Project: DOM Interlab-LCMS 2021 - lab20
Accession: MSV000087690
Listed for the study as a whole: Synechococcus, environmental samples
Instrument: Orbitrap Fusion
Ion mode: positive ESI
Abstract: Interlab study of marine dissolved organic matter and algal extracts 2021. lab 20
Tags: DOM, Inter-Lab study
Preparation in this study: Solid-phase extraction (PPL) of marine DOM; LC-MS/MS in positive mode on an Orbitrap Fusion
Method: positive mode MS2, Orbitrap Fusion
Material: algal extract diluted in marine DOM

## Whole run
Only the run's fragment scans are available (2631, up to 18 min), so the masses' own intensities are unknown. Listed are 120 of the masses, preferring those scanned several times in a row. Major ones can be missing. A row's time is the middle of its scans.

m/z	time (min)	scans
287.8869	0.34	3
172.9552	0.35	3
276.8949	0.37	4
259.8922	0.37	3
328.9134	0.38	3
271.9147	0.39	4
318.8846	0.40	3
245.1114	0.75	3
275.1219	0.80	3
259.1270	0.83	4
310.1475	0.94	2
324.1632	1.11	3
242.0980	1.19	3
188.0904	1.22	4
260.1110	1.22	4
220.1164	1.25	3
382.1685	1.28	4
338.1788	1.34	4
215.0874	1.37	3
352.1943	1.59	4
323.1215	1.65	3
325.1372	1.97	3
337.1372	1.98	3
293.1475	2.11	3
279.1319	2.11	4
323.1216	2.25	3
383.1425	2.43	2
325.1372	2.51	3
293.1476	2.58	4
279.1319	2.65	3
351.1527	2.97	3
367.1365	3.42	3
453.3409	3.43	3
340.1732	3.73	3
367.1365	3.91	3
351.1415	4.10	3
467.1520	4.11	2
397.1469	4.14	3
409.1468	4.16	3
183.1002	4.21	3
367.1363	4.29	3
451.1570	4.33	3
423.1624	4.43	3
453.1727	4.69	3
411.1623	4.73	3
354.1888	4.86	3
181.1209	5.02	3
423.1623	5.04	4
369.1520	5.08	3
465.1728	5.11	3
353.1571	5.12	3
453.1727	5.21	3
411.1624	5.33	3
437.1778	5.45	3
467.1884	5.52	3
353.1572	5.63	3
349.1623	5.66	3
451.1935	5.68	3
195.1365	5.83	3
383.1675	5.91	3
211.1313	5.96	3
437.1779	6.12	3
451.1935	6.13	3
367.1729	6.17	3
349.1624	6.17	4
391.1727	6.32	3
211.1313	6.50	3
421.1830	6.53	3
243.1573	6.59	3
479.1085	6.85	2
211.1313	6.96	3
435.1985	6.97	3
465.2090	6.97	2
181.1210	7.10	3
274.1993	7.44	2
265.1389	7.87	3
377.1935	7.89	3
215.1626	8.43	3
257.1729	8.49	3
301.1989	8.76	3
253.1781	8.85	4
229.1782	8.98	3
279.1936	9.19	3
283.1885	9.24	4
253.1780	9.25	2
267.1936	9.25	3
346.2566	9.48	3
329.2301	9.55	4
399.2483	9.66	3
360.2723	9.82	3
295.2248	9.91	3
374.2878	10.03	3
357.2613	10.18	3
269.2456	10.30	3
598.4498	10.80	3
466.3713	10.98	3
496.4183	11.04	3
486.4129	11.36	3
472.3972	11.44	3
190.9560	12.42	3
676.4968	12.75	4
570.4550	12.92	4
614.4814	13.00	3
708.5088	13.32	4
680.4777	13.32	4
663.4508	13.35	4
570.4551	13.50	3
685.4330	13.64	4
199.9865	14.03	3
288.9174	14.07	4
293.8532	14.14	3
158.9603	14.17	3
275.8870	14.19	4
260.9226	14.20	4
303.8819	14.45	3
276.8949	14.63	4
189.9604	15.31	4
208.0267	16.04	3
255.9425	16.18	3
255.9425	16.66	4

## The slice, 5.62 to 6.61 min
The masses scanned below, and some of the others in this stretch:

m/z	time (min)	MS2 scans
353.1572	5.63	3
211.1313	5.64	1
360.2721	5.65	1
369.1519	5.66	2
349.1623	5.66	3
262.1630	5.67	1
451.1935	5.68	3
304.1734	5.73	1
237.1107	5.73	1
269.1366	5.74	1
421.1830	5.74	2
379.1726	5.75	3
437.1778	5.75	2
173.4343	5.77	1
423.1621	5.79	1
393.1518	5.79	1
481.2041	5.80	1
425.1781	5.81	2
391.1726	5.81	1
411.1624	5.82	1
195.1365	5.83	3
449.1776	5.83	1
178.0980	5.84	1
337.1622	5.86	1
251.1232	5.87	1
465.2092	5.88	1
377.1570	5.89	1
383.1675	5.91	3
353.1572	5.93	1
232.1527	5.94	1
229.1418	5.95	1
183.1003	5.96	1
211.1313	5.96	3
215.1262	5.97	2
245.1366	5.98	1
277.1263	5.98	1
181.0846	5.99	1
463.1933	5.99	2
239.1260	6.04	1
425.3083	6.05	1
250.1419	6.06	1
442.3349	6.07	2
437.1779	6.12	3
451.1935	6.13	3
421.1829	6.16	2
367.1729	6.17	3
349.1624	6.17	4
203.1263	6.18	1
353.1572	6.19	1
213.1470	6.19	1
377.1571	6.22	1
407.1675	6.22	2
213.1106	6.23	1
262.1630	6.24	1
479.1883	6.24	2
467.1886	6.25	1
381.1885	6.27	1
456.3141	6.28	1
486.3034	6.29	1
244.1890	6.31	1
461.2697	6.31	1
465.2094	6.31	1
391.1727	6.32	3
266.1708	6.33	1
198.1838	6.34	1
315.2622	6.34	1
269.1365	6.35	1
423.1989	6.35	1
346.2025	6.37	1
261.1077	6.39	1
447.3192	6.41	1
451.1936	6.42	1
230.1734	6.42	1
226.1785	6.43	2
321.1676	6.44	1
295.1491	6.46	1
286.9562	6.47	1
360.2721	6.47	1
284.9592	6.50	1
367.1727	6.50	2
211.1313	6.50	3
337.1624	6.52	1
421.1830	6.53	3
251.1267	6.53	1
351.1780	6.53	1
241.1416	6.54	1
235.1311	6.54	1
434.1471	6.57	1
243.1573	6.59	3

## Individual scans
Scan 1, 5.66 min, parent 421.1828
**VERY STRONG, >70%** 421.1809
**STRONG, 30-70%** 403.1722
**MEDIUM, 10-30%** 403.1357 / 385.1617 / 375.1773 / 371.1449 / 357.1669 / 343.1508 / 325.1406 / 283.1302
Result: The ion is C22H29O8+. (p = 0.99).
Fragment ions:
421.1809 precursor
403.1722 C22H27O7+ loss of H2O
385.1617 C22H25O6+ loss of 2 H2O
375.1773 C21H27O6+ loss of CH2O2
371.1449 C21H23O6+
357.1669 C21H25O5+ loss of CH2O2 + H2O
343.1508 C20H23O5+ loss of C2H6O3
325.1406 C20H21O4+
283.1302 C18H19O3+

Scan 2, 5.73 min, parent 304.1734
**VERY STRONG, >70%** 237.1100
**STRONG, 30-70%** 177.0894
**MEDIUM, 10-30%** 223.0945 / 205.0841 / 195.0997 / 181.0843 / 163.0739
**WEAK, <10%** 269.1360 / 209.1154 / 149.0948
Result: C14H26NO6+; most likely C14H22O6 as [M+NH4]+. No structure assigned. (p = 0.99).
Fragment ions:
269.1360 C14H21O5+ loss of H2O + NH3
237.1100 C13H17O4+
223.0945 C12H15O4+
209.1154 C12H17O3+
205.0841 C12H13O3+
195.0997 C11H15O3+
177.0894 C11H13O2+
163.0739 C10H11O2+
149.0948 C10H13O+

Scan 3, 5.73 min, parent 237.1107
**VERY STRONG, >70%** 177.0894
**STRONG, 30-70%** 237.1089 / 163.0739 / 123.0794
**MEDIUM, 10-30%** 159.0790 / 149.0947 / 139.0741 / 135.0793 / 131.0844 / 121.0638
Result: The ion is C13H17O4+. (p = 1.00).
Fragment ions:
237.1089 precursor
177.0894 C11H13O2+ loss of C2H4O2
163.0739 C10H11O2+ loss of C3H6O2
159.0790 C11H11O+ loss of C2H6O3
149.0947 C10H13O+ loss of C3H4O3
139.0741 C8H11O2+ loss of C5H6O2
135.0793 C9H11O+
131.0844 C10H11+
123.0794 C8H11O+
121.0638 C8H9O+

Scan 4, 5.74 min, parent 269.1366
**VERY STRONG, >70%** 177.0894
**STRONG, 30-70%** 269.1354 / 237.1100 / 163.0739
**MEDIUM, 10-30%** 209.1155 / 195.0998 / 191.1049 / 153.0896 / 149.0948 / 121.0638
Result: Appears at about the same time as scan 2, and the two masses fit one molecule, C14H22O6, as [M+NH4]+ there and [M+H-H2O]+ here. So this ion is probably C14H21O5+.
Fragment ions:
269.1354 precursor
237.1100 C13H17O4+ loss of CH4O
209.1155 C12H17O3+ loss of C2H4O2
195.0998 C11H15O3+ loss of C3H6O2
191.1049 C12H15O2+ loss of C2H6O3
177.0894 C11H13O2+ loss of C3H8O3
163.0739 C10H11O2+
153.0896 C9H13O2+
149.0948 C10H13O+
121.0638 C8H9O+

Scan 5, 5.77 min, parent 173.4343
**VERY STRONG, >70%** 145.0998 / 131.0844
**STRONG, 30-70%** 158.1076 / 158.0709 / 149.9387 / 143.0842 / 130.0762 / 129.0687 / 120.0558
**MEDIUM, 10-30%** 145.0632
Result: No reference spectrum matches. No formula scored well.

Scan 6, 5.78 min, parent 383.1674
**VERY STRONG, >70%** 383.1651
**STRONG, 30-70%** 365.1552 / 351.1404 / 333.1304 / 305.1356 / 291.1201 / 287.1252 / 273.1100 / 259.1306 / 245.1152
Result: C19H27O8+; most likely C19H26O8 as [M+H]+. No structure assigned. (p = 0.97).
Fragment ions:
383.1651 precursor
365.1552 C19H25O7+ loss of H2O
351.1404 C18H23O7+ loss of CH4O
333.1304 C18H21O6+
305.1356 C17H21O5+ loss of C2H6O3
291.1201 C16H19O5+ loss of C3H8O3
287.1252 C17H19O4+
273.1100 C16H17O4+
259.1306 C16H19O3+
245.1152 C15H17O3+

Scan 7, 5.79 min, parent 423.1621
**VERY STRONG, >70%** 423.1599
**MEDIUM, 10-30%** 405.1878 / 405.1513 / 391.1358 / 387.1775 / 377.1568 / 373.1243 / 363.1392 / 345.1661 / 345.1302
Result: C21H27O9+; most likely C21H26O9 as [M+H]+. No structure assigned. (p = 0.87).
Fragment ions:
423.1599 precursor
405.1513 C21H25O8+ loss of H2O
391.1358 C20H23O8+ loss of CH4O
377.1568 C20H25O7+ loss of CH2O2
373.1243 C20H21O7+
345.1661 C20H25O5+ loss of CH2O4
345.1302 C19H21O6+ loss of C2H6O3

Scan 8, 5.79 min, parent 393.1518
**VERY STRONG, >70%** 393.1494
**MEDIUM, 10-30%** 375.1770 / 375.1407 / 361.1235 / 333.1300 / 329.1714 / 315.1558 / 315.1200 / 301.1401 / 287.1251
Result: C20H25O8+; most likely C20H24O8 as [M+H]+. No structure assigned. (p = 0.87).
Fragment ions:
393.1494 precursor
375.1407 C20H23O7+ loss of H2O
333.1300 C18H21O6+ loss of C2H4O2
315.1558 C19H23O4+ loss of CH2O4
315.1200 C18H19O5+ loss of C2H6O3
301.1401 C18H21O4+ loss of C2H4O4
287.1251 C17H19O4+

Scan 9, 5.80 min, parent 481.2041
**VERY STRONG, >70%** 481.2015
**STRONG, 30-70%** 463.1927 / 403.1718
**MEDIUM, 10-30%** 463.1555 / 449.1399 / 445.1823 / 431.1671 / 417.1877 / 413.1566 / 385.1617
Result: C24H33O10+; most likely C24H32O10 as [M+H]+. No structure assigned. (p = 0.83).
Fragment ions:
481.2015 precursor
463.1927 C24H31O9+ loss of H2O
445.1823 C24H29O8+ loss of 2 H2O
431.1671 C23H27O8+
417.1877 C23H29O7+ loss of CH2O2 + H2O
413.1566 C23H25O7+
403.1718 C22H27O7+ loss of C2H6O3
385.1617 C22H25O6+

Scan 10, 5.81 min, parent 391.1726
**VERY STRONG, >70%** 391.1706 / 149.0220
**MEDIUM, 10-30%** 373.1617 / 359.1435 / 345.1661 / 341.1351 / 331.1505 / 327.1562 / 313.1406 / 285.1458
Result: The ion is C21H27O7+. (p = 1.00).
Fragment ions:
391.1706 precursor
373.1617 C21H25O6+ loss of H2O
345.1661 C20H25O5+ loss of CH2O2
341.1351 C20H21O5+
331.1505 C19H23O5+ loss of C2H4O2
327.1562 C20H23O4+ loss of CH2O2 + H2O
313.1406 C19H21O4+ loss of C2H6O3
285.1458 C18H21O3+
149.0220 C8H5O3+

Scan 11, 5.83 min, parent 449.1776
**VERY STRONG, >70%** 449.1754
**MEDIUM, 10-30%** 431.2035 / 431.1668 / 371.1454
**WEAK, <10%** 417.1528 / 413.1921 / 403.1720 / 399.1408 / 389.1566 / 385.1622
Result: C23H29O9+; most likely C23H28O9 as [M+H]+. No structure assigned. (p = 0.74).
Fragment ions:
449.1754 precursor
431.1668 C23H27O8+ loss of H2O
403.1720 C22H27O7+ loss of CH2O2
399.1408 C22H23O7+
389.1566 C21H25O7+ loss of C2H4O2
385.1622 C22H25O6+ loss of CH2O2 + H2O
371.1454 C21H23O6+ loss of C2H6O3

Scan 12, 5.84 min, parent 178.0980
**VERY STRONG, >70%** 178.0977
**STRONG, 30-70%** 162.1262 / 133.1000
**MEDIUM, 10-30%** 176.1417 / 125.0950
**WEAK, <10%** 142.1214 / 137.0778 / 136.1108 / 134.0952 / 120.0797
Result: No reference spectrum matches. No formula scored well. Precursor loses HCl to 142.1214. Low-mass fragments fit 142.1214 C8H16NO+, 134.0952 C9H12N+, 133.1000 C10H13+, 125.0950 C8H13O+, 120.0797 C8H10N+.

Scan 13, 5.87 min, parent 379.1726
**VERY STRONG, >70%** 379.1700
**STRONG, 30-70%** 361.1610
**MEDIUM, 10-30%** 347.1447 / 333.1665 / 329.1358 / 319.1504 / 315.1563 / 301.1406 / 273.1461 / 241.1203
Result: The ion is C20H27O7+. (p = 1.00).
Fragment ions:
379.1700 precursor
361.1610 C20H25O6+ loss of H2O
347.1447 C19H23O6+ loss of CH4O
333.1665 C19H25O5+ loss of CH2O2
329.1358 C19H21O5+
319.1504 C18H23O5+ loss of C2H4O2
315.1563 C19H23O4+ loss of CH2O2 + H2O
301.1406 C18H21O4+ loss of C2H6O3
273.1461 C17H21O3+
241.1203 C16H17O2+

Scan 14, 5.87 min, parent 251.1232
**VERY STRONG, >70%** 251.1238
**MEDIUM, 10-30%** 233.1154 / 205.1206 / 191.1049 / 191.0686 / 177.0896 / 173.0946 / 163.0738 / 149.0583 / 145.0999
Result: C12H20NaO4+; most likely C12H20O4 as [M+Na]+. No structure assigned. This scan alone may not settle the call. (p = 0.84).
Fragment ions:
251.1238 precursor
191.1049 C12H15O2+
177.0896 C11H13O2+
173.0946 C12H13O+
163.0738 C10H11O2+
149.0583 C9H9O2+
145.0999 C11H13+

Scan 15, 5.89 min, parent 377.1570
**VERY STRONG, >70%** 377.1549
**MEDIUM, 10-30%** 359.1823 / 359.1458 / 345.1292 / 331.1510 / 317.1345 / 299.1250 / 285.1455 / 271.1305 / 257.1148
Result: The ion is C20H25O7+. (p = 1.00).
Fragment ions:
377.1549 precursor
359.1458 C20H23O6+ loss of H2O
345.1292 C19H21O6+ loss of CH4O
331.1510 C19H23O5+ loss of CH2O2
317.1345 C18H21O5+ loss of C2H4O2
299.1250 C18H19O4+ loss of C2H6O3
285.1455 C18H21O3+ loss of C2H4O4
271.1305 C17H19O3+
257.1148 C16H17O3+

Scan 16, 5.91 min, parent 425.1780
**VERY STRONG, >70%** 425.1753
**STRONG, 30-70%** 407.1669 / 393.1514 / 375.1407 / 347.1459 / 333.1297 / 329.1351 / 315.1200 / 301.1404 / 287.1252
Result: C21H29O9+; most likely C21H28O9 as [M+H]+. No structure assigned. (p = 0.95).
Fragment ions:
425.1753 precursor
407.1669 C21H27O8+ loss of H2O
393.1514 C20H25O8+ loss of CH4O
375.1407 C20H23O7+
347.1459 C19H23O6+ loss of C2H6O3
333.1297 C18H21O6+ loss of C3H8O3
329.1351 C19H21O5+
315.1200 C18H19O5+
301.1404 C18H21O4+
287.1252 C17H19O4+

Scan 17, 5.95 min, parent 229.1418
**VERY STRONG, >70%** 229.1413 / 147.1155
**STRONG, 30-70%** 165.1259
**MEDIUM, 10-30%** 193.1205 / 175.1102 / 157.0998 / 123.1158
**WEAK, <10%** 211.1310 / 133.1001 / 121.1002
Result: Tentatively the lipid FA 12:2;O2 (C12H20O4, [M+H]+). (p = 0.64).
Fragment ions:
229.1413 precursor
211.1310 C12H19O3+ loss of H2O
193.1205 C12H17O2+ loss of 2 H2O
175.1102 C12H15O+ loss of 3 H2O
165.1259 C11H17O+ loss of CH2O2 + H2O
157.0998 C12H13+
147.1155 C11H15+
133.1001 C10H13+
123.1158 C9H15+
121.1002 C9H13+

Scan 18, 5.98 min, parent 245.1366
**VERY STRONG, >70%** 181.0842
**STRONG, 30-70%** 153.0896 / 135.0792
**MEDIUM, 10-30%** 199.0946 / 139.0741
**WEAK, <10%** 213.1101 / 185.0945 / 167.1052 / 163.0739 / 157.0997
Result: C12H21O5+; most likely C12H20O5 as [M+H]+. No structure assigned. (p = 0.97).
Fragment ions:
213.1101 C11H17O4+ loss of CH4O
199.0946 C10H15O4+ loss of C2H6O
181.0842 C10H13O3+
167.1052 C10H15O2+ loss of C2H6O3
163.0739 C10H11O2+
153.0896 C9H13O2+ loss of C3H8O3
139.0741 C8H11O2+
135.0792 C9H11O+

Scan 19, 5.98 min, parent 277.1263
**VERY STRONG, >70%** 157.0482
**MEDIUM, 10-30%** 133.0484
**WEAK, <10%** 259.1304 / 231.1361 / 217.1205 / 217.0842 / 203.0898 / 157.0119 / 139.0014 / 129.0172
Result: [M+H]+ of C12H20O7; best candidate, uncertain: Triethyl citrate, CCOC(=O)CC(O)(CC(=O)OCC)C(=O)OCC. (p = 0.62).
Possible structures for C12H20O7 [M+H]+ (probability):
0.62 Triethyl citrate, CCOC(=O)CC(O)(CC(=O)OCC)C(=O)OCC
0.38 not listed
Fragment ions:
157.0482 C7H9O4+
133.0484 C5H9O4+
129.0172 C5H5O4+

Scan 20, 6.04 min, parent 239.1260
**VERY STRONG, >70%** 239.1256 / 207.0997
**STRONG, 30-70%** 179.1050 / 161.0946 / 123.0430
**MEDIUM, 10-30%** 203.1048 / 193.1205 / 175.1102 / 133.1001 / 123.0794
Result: The ion is C13H19O4+. (p = 1.00).
Fragment ions:
239.1256 precursor
207.0997 C12H15O3+ loss of CH4O
203.1048 C13H15O2+ loss of 2 H2O
193.1205 C12H17O2+ loss of CH2O2
179.1050 C11H15O2+ loss of C2H4O2
175.1102 C12H15O+ loss of CH2O2 + H2O
161.0946 C11H13O+ loss of C2H6O3
133.1001 C10H13+
123.0794 C8H11O+
123.0430 C7H7O2+

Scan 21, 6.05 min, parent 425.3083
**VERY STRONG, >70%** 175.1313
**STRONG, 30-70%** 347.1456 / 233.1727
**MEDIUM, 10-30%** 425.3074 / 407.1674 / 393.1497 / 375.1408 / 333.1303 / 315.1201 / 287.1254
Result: Tentative composition C21H45O8+. This scan alone may not settle the call. Much of the strong signal is not assigned to this ion.

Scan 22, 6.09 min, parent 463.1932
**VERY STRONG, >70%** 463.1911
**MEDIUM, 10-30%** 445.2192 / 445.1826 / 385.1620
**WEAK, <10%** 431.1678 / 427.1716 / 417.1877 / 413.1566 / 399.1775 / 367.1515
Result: C24H31O9+; most likely C24H30O9 as [M+H]+. No structure assigned. (p = 0.85).
Fragment ions:
463.1911 precursor
445.1826 C24H29O8+ loss of H2O
431.1678 C23H27O8+ loss of CH4O
427.1716 C24H27O7+ loss of 2 H2O
417.1877 C23H29O7+ loss of CH2O2
413.1566 C23H25O7+
399.1775 C23H27O6+ loss of CH2O2 + H2O
385.1620 C22H25O6+ loss of C2H6O3
367.1515 C22H23O5+

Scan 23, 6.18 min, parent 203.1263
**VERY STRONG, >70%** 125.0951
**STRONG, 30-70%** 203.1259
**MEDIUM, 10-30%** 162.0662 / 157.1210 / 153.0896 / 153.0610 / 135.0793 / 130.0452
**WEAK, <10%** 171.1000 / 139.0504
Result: [M+H]+ of C10H18O4; a weak lead is COC(=O)CCCCCCCC(=O)O or something close to it. (p = 0.50).
Possible structures for C10H18O4 [M+H]+ (probability):
0.21 COC(=O)CCCCCCCC(=O)O
0.09 Sebacic acid, O=C(O)CCCCCCCCC(=O)O
0.70 not listed
Fragment ions:
203.1259 precursor
171.1000 C9H15O3+ loss of CH4O
157.1210 C9H17O2+ loss of CH2O2
153.0896 C9H13O2+
135.0793 C9H11O+
125.0951 C8H13O+ loss of C2H6O3

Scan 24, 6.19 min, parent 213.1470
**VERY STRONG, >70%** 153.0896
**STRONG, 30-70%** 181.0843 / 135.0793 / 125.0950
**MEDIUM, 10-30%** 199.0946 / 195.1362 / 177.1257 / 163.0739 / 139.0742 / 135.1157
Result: C12H21O3+; most likely C12H20O3 as [M+H]+. No structure assigned. (p = 0.77).
Fragment ions:
195.1362 C12H19O2+ loss of H2O
177.1257 C12H17O+ loss of 2 H2O
153.0896 C9H13O2+ loss of C3H8O
139.0742 C8H11O2+ loss of C4H10O
135.1157 C10H15+ loss of C2H6O3
135.0793 C9H11O+
125.0950 C8H13O+ loss of C4H8O2

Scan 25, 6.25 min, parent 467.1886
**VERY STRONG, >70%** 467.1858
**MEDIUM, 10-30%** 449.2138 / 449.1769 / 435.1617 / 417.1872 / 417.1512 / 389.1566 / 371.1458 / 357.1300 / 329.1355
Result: C23H31O10+; most likely C23H30O10 as [M+H]+. No structure assigned. (p = 0.84).
Fragment ions:
467.1858 precursor
449.1769 C23H29O9+ loss of H2O
435.1617 C22H27O9+ loss of CH4O
417.1512 C22H25O8+
389.1566 C21H25O7+ loss of C2H6O3
371.1458 C21H23O6+
357.1300 C20H21O6+
329.1355 C19H21O5+

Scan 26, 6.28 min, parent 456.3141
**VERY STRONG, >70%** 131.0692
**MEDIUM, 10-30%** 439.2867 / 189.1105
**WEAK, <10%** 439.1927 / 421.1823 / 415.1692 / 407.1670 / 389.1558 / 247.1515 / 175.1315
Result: C21H46NO9+; most likely C21H42O9 as [M+NH4]+. No structure assigned. (p = 0.80).
Fragment ions:
439.2867 C21H43O9+ loss of NH3
247.1515 C12H23O5+
189.1105 C9H17O4+
175.1315 C9H19O3+
131.0692 C6H11O3+

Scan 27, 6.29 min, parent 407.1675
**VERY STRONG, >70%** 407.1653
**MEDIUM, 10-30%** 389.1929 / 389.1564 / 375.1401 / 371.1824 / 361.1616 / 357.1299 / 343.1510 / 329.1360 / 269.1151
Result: C21H27O8+; most likely C21H26O8 as [M+H]+. No structure assigned. (p = 0.85).
Fragment ions:
407.1653 precursor
389.1564 C21H25O7+ loss of H2O
375.1401 C20H23O7+ loss of CH4O
361.1616 C20H25O6+ loss of CH2O2
357.1299 C20H21O6+
343.1510 C20H23O5+ loss of CH2O2 + H2O
329.1360 C19H21O5+ loss of C2H6O3
269.1151 C17H17O3+

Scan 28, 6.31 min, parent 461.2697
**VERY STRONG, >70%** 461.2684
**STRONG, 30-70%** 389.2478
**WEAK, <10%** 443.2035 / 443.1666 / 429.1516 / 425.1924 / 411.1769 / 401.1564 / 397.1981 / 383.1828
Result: Elutes with scan 26, and together they fit one molecule, C21H42O9, as [M+NH4]+ there and [M+Na]+ here. So this ion is probably C21H42NaO9+.
Fragment ions:
461.2684 precursor
389.2478 C18H38NaO7+ loss of C3H4O2

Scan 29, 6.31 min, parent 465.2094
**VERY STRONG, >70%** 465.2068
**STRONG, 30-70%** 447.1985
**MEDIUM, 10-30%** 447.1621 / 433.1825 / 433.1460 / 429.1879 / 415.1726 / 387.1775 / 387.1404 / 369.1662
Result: C24H33O9+; most likely C24H32O9 as [M+H]+. No structure assigned. (p = 0.84).
Fragment ions:
465.2068 precursor
447.1985 C24H31O8+ loss of H2O
433.1825 C23H29O8+ loss of CH4O
429.1879 C24H29O7+ loss of 2 H2O
415.1726 C23H27O7+
387.1775 C22H27O6+ loss of C2H6O3
387.1404 C21H23O7+
369.1662 C22H25O5+

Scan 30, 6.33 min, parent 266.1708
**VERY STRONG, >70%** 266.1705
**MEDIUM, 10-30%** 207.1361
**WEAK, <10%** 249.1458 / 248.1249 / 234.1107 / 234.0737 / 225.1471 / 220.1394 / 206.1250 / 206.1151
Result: Tentative composition C13H25NNaO3+. This ion alone may not settle the call.

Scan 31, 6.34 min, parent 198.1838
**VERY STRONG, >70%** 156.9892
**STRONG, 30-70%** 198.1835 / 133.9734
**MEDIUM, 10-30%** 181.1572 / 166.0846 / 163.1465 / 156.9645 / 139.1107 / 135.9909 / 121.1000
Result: Tentative composition C12H24NO+. Possibly formed in the source. Much of the strong signal is not assigned to this ion.

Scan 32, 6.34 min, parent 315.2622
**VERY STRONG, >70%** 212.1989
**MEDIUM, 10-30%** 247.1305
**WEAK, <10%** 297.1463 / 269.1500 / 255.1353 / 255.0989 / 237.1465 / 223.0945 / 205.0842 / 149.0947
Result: Tentative composition C17H35N2O3+. (p = 0.54).
Fragment ions:
212.1989 C13H26NO+
149.0947 C10H13O+

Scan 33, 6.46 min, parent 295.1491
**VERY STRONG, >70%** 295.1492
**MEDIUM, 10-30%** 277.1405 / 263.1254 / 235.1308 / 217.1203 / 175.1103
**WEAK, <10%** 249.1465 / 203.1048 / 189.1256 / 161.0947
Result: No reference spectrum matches. No formula scored well.

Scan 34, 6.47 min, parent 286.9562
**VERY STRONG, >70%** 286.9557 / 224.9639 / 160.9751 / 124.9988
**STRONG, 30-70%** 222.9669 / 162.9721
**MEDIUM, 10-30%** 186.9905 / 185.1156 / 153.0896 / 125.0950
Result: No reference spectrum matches. No formula scored well.

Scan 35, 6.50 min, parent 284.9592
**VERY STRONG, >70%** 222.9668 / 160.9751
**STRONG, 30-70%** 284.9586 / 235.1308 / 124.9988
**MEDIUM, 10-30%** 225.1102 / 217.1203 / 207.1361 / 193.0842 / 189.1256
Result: C6H13Cl3O4P+; most likely C6H12Cl3O4P as [M+H]+. No structure assigned. (p = 0.78)

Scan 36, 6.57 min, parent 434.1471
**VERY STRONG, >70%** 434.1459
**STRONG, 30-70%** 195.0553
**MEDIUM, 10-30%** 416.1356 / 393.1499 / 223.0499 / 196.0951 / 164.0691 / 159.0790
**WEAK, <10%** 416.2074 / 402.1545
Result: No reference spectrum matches. No formula scored well. Precursor loses H2O to 416.1356.

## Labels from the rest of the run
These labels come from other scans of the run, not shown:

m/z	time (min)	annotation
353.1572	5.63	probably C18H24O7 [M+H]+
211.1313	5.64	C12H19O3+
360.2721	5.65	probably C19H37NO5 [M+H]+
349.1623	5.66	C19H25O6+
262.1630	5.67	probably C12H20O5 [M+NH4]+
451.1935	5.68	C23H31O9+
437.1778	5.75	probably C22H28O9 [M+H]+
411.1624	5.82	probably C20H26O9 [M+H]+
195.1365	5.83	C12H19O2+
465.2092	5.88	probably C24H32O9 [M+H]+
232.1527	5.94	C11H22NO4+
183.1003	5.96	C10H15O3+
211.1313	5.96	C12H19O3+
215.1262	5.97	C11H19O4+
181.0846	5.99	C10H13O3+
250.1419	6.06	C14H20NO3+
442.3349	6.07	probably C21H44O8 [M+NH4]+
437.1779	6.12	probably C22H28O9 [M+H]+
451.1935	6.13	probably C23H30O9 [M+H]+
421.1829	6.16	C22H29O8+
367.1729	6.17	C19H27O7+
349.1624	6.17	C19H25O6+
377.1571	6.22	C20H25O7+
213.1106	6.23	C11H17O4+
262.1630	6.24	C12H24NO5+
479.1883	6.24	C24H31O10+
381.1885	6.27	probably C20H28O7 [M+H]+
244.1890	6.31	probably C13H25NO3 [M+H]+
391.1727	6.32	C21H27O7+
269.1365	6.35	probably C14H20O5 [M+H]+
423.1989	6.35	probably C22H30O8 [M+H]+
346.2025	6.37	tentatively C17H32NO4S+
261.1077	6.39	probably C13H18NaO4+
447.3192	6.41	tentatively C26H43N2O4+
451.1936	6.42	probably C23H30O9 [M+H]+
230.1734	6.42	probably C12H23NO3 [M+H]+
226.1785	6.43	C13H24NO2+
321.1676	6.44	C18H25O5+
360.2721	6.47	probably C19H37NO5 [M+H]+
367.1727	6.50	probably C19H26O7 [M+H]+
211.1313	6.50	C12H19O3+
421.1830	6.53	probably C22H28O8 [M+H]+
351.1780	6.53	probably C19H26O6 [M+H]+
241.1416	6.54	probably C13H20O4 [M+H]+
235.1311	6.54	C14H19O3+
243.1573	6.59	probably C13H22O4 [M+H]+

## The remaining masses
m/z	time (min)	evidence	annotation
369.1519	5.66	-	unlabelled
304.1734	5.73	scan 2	probably C14H22O6 [M+NH4]+
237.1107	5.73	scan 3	C13H17O4+
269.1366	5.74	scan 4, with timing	probably [M+H-H2O]+ of the molecule that gives 304.1734 (C14H22O6)
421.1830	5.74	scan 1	C22H29O8+
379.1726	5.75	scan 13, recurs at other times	C20H27O7+ (perhaps background, or a peak's tail)
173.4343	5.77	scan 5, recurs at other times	unlabelled (perhaps background, or a peak's tail)
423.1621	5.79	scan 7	probably C21H26O9 [M+H]+
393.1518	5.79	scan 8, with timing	probably [M+H-H2O]+ of the molecule that gives 411.1624 (C20H26O9)
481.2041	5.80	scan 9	probably C24H32O10 [M+H]+
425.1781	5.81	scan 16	probably C21H28O9 [M+H]+
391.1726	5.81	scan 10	C21H27O7+
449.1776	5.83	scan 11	probably C23H28O9 [M+H]+
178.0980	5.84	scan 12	unlabelled
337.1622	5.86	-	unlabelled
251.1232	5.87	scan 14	probably C12H20O4 [M+Na]+
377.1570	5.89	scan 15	C20H25O7+
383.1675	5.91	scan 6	probably C19H26O8 [M+H]+
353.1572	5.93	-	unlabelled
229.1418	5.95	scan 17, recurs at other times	tentatively FA 12:2;O2, C12H20O4 [M+H]+ (perhaps background, or a peak's tail)
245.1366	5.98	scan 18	probably C12H20O5 [M+H]+
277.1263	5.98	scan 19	tentatively Triethyl citrate, C12H20O7 [M+H]+, usually a lab contaminant
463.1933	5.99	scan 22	probably C24H30O9 [M+H]+
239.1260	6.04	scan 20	C13H19O4+
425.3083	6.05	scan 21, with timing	probably [M+H]+ of the molecule that gives 442.3349 (C21H44O8)
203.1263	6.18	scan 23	tentatively COC(=O)CCCCCCCC(=O)O or an isomer, C10H18O4 [M+H]+
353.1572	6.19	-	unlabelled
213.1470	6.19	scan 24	probably C12H20O3 [M+H]+
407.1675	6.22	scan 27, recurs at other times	probably C21H26O8 [M+H]+ (perhaps background, or a peak's tail)
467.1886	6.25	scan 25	probably C23H30O10 [M+H]+
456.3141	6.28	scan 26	probably C21H42O9 [M+NH4]+
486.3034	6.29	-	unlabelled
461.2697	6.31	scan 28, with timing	probably [M+Na]+ of the molecule that gives 456.3141 (C21H42O9)
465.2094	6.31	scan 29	probably C24H32O9 [M+H]+
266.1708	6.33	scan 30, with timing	probably [M+Na]+ of the molecule that gives 244.1890 (C13H25NO3)
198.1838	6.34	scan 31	tentatively C12H24NO+ (the spectrum may be mixed)
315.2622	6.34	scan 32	tentatively C17H35N2O3+
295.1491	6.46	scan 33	unlabelled
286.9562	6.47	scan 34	unlabelled
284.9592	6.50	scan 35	probably C6H12Cl3O4P [M+H]+
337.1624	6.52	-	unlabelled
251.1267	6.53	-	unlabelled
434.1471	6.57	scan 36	unlabelled

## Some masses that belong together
- At 5.73 min, 2 masses probably come from one molecule, C14H22O6: 304.1734 [M+NH4]+ and 269.1366 [M+H-H2O]+.
- At 5.82 min, 2 masses probably come from one molecule, C20H26O9: 411.1624 [M+H]+ and 393.1518 [M+H-H2O]+.
- At 6.07 min, 2 masses probably come from one molecule, C21H44O8: 442.3349 [M+NH4]+ and 425.3083 [M+H]+.
- At 6.28 min, 2 masses probably come from one molecule, C21H42O9: 456.3141 [M+NH4]+ and 461.2697 [M+Na]+.
- At 6.31 min, 2 masses probably come from one molecule, C13H25NO3: 244.1890 [M+H]+ and 266.1708 [M+Na]+.